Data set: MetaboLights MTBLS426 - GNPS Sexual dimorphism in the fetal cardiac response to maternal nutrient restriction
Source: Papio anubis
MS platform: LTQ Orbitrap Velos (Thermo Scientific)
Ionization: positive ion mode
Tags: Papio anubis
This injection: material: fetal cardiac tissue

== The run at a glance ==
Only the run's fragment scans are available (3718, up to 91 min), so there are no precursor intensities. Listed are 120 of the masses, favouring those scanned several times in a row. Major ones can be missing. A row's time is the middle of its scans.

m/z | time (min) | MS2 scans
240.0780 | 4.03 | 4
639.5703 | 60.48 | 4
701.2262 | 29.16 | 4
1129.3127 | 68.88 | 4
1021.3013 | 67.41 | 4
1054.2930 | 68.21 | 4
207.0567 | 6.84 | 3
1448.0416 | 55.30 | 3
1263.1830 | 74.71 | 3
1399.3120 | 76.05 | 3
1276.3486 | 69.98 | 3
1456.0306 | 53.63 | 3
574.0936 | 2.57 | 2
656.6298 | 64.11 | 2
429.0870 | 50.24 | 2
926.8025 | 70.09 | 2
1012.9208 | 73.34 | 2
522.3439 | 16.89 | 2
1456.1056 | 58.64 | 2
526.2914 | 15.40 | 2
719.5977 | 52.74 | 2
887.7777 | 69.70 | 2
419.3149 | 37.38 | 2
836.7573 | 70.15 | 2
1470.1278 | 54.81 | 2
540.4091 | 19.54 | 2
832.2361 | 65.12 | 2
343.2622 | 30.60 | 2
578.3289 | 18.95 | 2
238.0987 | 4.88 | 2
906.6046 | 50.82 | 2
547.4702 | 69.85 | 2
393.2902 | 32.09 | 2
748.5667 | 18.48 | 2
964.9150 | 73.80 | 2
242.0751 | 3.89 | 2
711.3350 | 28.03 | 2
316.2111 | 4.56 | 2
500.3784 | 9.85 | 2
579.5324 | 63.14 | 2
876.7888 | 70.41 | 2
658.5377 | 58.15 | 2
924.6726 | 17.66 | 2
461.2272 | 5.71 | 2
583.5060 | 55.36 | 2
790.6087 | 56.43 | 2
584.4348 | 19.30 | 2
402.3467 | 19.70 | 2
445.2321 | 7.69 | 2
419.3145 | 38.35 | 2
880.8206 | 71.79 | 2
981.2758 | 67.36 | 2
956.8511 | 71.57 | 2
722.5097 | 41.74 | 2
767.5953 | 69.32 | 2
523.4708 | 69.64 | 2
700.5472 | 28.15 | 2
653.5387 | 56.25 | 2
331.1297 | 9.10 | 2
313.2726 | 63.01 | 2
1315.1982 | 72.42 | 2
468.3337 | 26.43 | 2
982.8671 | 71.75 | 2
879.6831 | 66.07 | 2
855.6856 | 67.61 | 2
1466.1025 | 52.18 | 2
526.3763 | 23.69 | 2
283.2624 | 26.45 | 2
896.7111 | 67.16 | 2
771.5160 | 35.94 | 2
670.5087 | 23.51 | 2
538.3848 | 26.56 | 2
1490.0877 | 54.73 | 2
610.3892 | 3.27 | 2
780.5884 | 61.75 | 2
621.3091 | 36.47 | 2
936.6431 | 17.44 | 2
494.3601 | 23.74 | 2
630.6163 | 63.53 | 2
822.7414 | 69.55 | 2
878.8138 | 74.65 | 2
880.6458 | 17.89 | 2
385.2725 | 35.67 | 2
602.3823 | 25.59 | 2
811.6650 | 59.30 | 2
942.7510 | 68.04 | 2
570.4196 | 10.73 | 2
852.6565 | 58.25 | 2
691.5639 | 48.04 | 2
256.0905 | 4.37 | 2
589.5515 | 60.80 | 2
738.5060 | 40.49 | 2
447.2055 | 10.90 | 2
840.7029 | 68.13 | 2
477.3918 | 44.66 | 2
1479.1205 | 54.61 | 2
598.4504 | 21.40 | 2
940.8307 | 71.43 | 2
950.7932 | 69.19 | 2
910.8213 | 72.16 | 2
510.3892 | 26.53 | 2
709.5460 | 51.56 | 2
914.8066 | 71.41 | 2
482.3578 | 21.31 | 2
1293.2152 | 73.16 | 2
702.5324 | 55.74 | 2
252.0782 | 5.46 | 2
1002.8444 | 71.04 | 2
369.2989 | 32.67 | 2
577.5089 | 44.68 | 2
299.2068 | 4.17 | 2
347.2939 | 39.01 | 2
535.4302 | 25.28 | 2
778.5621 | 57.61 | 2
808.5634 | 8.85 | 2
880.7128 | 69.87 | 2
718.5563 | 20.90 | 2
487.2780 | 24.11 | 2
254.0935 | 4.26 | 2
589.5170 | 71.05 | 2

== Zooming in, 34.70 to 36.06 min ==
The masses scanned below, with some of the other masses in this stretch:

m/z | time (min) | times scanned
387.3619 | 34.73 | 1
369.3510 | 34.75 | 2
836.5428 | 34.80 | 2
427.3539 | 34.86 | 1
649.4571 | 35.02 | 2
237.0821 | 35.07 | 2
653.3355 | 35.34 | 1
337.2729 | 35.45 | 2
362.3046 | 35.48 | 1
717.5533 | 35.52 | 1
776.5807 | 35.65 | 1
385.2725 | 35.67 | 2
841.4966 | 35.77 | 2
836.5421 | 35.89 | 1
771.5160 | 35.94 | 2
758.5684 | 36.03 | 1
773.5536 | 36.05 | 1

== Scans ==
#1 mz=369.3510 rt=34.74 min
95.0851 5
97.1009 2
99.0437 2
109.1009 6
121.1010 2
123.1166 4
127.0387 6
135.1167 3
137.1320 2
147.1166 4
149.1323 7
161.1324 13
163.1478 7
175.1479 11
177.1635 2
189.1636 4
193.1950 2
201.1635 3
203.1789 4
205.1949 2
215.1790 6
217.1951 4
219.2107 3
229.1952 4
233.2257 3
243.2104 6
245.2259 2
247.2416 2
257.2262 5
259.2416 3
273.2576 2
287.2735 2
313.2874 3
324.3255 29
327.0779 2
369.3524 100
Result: Ion formula C27H45+; adduct and structure open. Class: Steroids and steroid derivatives.
Peaks:
95.0851 C7H11+
97.1009 C7H13+
109.1009 C8H13+
121.1010 C9H13+
123.1166 C9H15+
135.1167 C10H15+
137.1320 C10H17+
147.1166 C11H15+
149.1323 C11H17+
161.1324 C12H17+
163.1478 C12H19+
175.1479 C13H19+
177.1635 C13H21+
189.1636 C14H21+
193.1950 C14H25+
201.1635 C15H21+
203.1789 C15H23+
205.1949 C15H25+
215.1790 C16H23+
217.1951 C16H25+
219.2107 C16H27+
229.1952 C17H25+
233.2257 C17H29+
243.2104 C18H27+
245.2259 C18H29+
247.2416 C18H31+
257.2262 C19H29+
259.2416 C19H31+
273.2576 C20H33+
287.2735 C21H35+
313.2874 C23H37+
369.3524 C27H45+ precursor

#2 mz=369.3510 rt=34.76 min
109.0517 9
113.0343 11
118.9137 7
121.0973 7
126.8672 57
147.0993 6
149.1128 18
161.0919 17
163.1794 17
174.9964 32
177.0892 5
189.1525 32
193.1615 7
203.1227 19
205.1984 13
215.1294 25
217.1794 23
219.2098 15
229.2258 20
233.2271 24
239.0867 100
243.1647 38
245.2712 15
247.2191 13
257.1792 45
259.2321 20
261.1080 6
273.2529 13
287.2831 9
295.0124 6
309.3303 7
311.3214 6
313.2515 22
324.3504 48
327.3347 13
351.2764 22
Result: Ion formula C27H45+; adduct and structure open. This scan alone may not settle the call. Much of the strong signal is not assigned to this ion.

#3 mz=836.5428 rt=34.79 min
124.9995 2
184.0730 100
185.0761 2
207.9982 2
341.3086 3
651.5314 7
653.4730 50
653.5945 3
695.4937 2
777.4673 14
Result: [M+H]+ of C46H78NO10P; a weak lead is CCCc1oc(CCCCCCCCC(=O)OCC(COP(=O)([O-])OCC[N+](C)(C)C)OC(=O)CCCC=CCC=CCC=CCC=CCCCCCO)c(C)c1C or something close to it. Class: Glycerophospholipids.
Peaks:
184.0730 C5H15NO4P+
777.4673 C43H70O10P+

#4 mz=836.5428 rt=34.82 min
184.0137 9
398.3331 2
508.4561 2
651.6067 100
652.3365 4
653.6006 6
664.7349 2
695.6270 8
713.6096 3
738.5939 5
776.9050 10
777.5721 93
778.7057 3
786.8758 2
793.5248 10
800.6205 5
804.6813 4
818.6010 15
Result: [M+H]+ of C46H78NO10P; a weak lead is CCCc1oc(CCCCCCCCC(=O)OCC(COP(=O)([O-])OCC[N+](C)(C)C)OC(=O)CCCC=CCC=CCC=CCC=CCCCCCO)c(C)c1C or something close to it. Class: Glycerophospholipids. This scan alone may not settle the call.
Peaks:
651.6067 C45H79O2+
793.5248 C44H76NO9P+•

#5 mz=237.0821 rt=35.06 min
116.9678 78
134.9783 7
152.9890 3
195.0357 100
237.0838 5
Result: Reads as inorganic or metal-containing ion.

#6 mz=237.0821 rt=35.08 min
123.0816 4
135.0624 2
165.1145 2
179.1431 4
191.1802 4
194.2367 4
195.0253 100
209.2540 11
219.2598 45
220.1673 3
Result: Reads as inorganic or metal-containing ion. This scan alone may not settle the call.

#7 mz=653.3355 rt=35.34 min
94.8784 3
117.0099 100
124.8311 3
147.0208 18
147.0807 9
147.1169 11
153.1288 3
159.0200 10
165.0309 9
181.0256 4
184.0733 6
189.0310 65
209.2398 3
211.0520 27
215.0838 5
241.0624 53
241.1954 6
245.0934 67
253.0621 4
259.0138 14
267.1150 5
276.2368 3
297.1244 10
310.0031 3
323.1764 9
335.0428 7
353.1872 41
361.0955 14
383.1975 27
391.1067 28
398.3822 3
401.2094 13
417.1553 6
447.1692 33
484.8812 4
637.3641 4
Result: Ion formula probably C34H55O8P2+.
Peaks:
147.0208 C5H8O3P+
147.0807 C10H11O+
147.1169 C11H15+
159.0200 C6H8O3P+
165.0309 C5H10O4P+
189.0310 C7H10O4P+
211.0520 C10H12O3P+
215.0838 C10H16O3P+
241.0624 C11H14O4P+
241.1954 C18H25+
245.0934 C11H18O4P+
297.1244 C15H22O4P+
323.1764 C18H28O3P+
335.0428 C12H17O7P2+
353.1872 C19H30O4P+
361.0955 C15H23O6P2+
383.1975 C20H32O5P+
391.1067 C16H25O7P2+
447.1692 C20H33O7P2+

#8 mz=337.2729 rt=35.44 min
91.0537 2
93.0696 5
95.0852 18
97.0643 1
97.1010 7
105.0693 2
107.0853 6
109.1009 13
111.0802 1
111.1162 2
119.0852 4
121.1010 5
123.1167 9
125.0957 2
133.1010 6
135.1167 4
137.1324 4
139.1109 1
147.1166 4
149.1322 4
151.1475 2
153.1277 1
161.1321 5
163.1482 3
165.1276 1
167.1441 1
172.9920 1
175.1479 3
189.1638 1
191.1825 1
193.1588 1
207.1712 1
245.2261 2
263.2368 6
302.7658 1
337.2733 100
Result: Likely the lipid MG 18:2 (C21H38O4, [M+H-H2O]+).
Peaks:
91.0537 C7H7+
93.0696 C7H9+
95.0852 C7H11+
97.0643 C6H9O+
97.1010 C7H13+
105.0693 C8H9+
107.0853 C8H11+
109.1009 C8H13+
111.1162 C8H15+
119.0852 C9H11+
121.1010 C9H13+
123.1167 C9H15+
125.0957 C8H13O+
133.1010 C10H13+
135.1167 C10H15+
137.1324 C10H17+
139.1109 C9H15O+
147.1166 C11H15+
149.1322 C11H17+
151.1475 C11H19+
153.1277 C10H17O+
161.1321 C12H17+
163.1482 C12H19+
165.1276 C11H17O+
175.1479 C13H19+
189.1638 C14H21+
193.1588 C13H21O+
245.2261 C18H29+
263.2368 C18H31O+
337.2733 C21H37O3+ precursor

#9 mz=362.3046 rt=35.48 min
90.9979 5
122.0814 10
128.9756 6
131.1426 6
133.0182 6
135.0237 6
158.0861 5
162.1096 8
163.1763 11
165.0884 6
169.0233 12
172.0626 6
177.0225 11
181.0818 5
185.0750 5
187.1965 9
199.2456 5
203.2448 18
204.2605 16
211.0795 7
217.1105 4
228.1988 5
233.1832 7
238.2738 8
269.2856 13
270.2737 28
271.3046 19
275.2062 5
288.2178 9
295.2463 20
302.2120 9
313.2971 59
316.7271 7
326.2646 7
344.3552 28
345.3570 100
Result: Ion formula probably C23H40NO2+. Much of the strong signal is not assigned to this ion.

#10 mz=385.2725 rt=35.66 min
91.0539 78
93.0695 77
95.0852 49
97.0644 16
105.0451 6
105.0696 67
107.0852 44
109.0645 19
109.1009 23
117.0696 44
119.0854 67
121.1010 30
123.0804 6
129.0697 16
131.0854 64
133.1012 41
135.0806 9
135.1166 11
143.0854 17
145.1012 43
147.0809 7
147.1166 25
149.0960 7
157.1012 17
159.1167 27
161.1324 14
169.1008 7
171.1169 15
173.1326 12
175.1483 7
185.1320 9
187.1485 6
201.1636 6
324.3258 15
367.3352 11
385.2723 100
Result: Ion formula C25H37O3+; adduct and structure open.
Peaks:
91.0539 C7H7+
93.0695 C7H9+
95.0852 C7H11+
97.0644 C6H9O+
105.0696 C8H9+
107.0852 C8H11+
109.0645 C7H9O+
109.1009 C8H13+
117.0696 C9H9+
119.0854 C9H11+
121.1010 C9H13+
123.0804 C8H11O+
129.0697 C10H9+
131.0854 C10H11+
133.1012 C10H13+
135.0806 C9H11O+
135.1166 C10H15+
143.0854 C11H11+
145.1012 C11H13+
147.0809 C10H11O+
147.1166 C11H15+
149.0960 C10H13O+
157.1012 C12H13+
159.1167 C12H15+
161.1324 C12H17+
169.1008 C13H13+
171.1169 C13H15+
173.1326 C13H17+
175.1483 C13H19+
185.1320 C14H17+
187.1485 C14H19+
201.1636 C15H21+
385.2723 C25H37O3+ precursor

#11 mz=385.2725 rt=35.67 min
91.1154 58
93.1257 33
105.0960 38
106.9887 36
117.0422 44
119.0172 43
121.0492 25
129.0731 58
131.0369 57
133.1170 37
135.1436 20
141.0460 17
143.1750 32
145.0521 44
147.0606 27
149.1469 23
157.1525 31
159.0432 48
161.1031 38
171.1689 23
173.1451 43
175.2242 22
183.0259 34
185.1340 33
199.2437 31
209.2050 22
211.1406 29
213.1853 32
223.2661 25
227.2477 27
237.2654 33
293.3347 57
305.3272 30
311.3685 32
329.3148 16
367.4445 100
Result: Ion formula C25H37O3+; adduct and structure open. This scan alone may not settle the call. Much of the strong signal is not assigned to this ion.

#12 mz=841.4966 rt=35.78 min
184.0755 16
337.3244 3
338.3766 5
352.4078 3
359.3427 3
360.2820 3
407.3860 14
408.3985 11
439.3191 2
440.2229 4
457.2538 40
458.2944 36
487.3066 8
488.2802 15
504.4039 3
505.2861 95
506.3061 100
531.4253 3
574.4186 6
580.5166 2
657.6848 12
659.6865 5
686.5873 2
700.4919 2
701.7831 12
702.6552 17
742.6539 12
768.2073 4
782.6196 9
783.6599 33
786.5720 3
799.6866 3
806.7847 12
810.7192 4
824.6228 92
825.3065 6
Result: Ion formula C46H75NaO10P+; adduct and structure open. This scan alone may not settle the call.

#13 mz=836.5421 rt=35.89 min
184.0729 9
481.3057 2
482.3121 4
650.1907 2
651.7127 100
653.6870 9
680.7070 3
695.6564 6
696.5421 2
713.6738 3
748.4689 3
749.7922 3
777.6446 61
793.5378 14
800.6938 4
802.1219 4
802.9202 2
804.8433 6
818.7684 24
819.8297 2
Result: Ion formula probably C46H79NO10P+. This scan alone may not settle the call. Much of the strong signal is not assigned to this ion.

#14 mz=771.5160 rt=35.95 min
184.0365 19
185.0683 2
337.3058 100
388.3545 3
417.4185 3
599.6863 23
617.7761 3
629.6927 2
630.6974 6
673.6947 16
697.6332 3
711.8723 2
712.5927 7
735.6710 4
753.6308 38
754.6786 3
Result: Ion formula C42H76O10P+; adduct and structure open. This scan alone may not settle the call. Much of the strong signal is not assigned to this ion.

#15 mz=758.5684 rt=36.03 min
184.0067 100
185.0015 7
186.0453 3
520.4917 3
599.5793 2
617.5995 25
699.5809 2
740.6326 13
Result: Ion formula probably C42H81NO8P+.

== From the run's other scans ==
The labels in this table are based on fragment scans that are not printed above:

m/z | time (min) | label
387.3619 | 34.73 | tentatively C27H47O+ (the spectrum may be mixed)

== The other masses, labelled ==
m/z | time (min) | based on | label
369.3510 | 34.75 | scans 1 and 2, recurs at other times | C27H45+ (perhaps background, or a peak's tail)
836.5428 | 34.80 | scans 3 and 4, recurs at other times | tentatively CCCc1oc(CCCCCCCCC(=O)OCC(COP(=O)([O-])OCC[N+](C)(C)C)OC(=O)CCCC=CCC=CCC=CCC=CCCCCCO)c(C)c1C or an isomer, C46H78NO10P [M+H]+ (perhaps background, or a peak's tail)
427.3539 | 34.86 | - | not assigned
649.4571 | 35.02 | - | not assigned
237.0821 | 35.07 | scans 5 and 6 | probably an inorganic or metal-containing ion
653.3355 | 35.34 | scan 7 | tentatively C34H55O8P2+
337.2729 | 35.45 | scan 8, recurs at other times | likely MG 18:2, C21H38O4 [M+H-H2O]+ (perhaps background, or a peak's tail)
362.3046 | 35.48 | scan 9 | tentatively C23H40NO2+ (the spectrum may be mixed)
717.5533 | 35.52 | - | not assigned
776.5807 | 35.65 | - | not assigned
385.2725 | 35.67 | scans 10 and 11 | C25H37O3+
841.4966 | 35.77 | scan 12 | probably C46H75NaO10P+
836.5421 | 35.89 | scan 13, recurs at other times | tentatively C46H79NO10P+ (the spectrum may be mixed) (perhaps background, or a peak's tail)
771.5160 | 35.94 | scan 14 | probably C42H76O10P+ (the spectrum may be mixed)
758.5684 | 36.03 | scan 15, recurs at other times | tentatively C42H81NO8P+ (perhaps background, or a peak's tail)
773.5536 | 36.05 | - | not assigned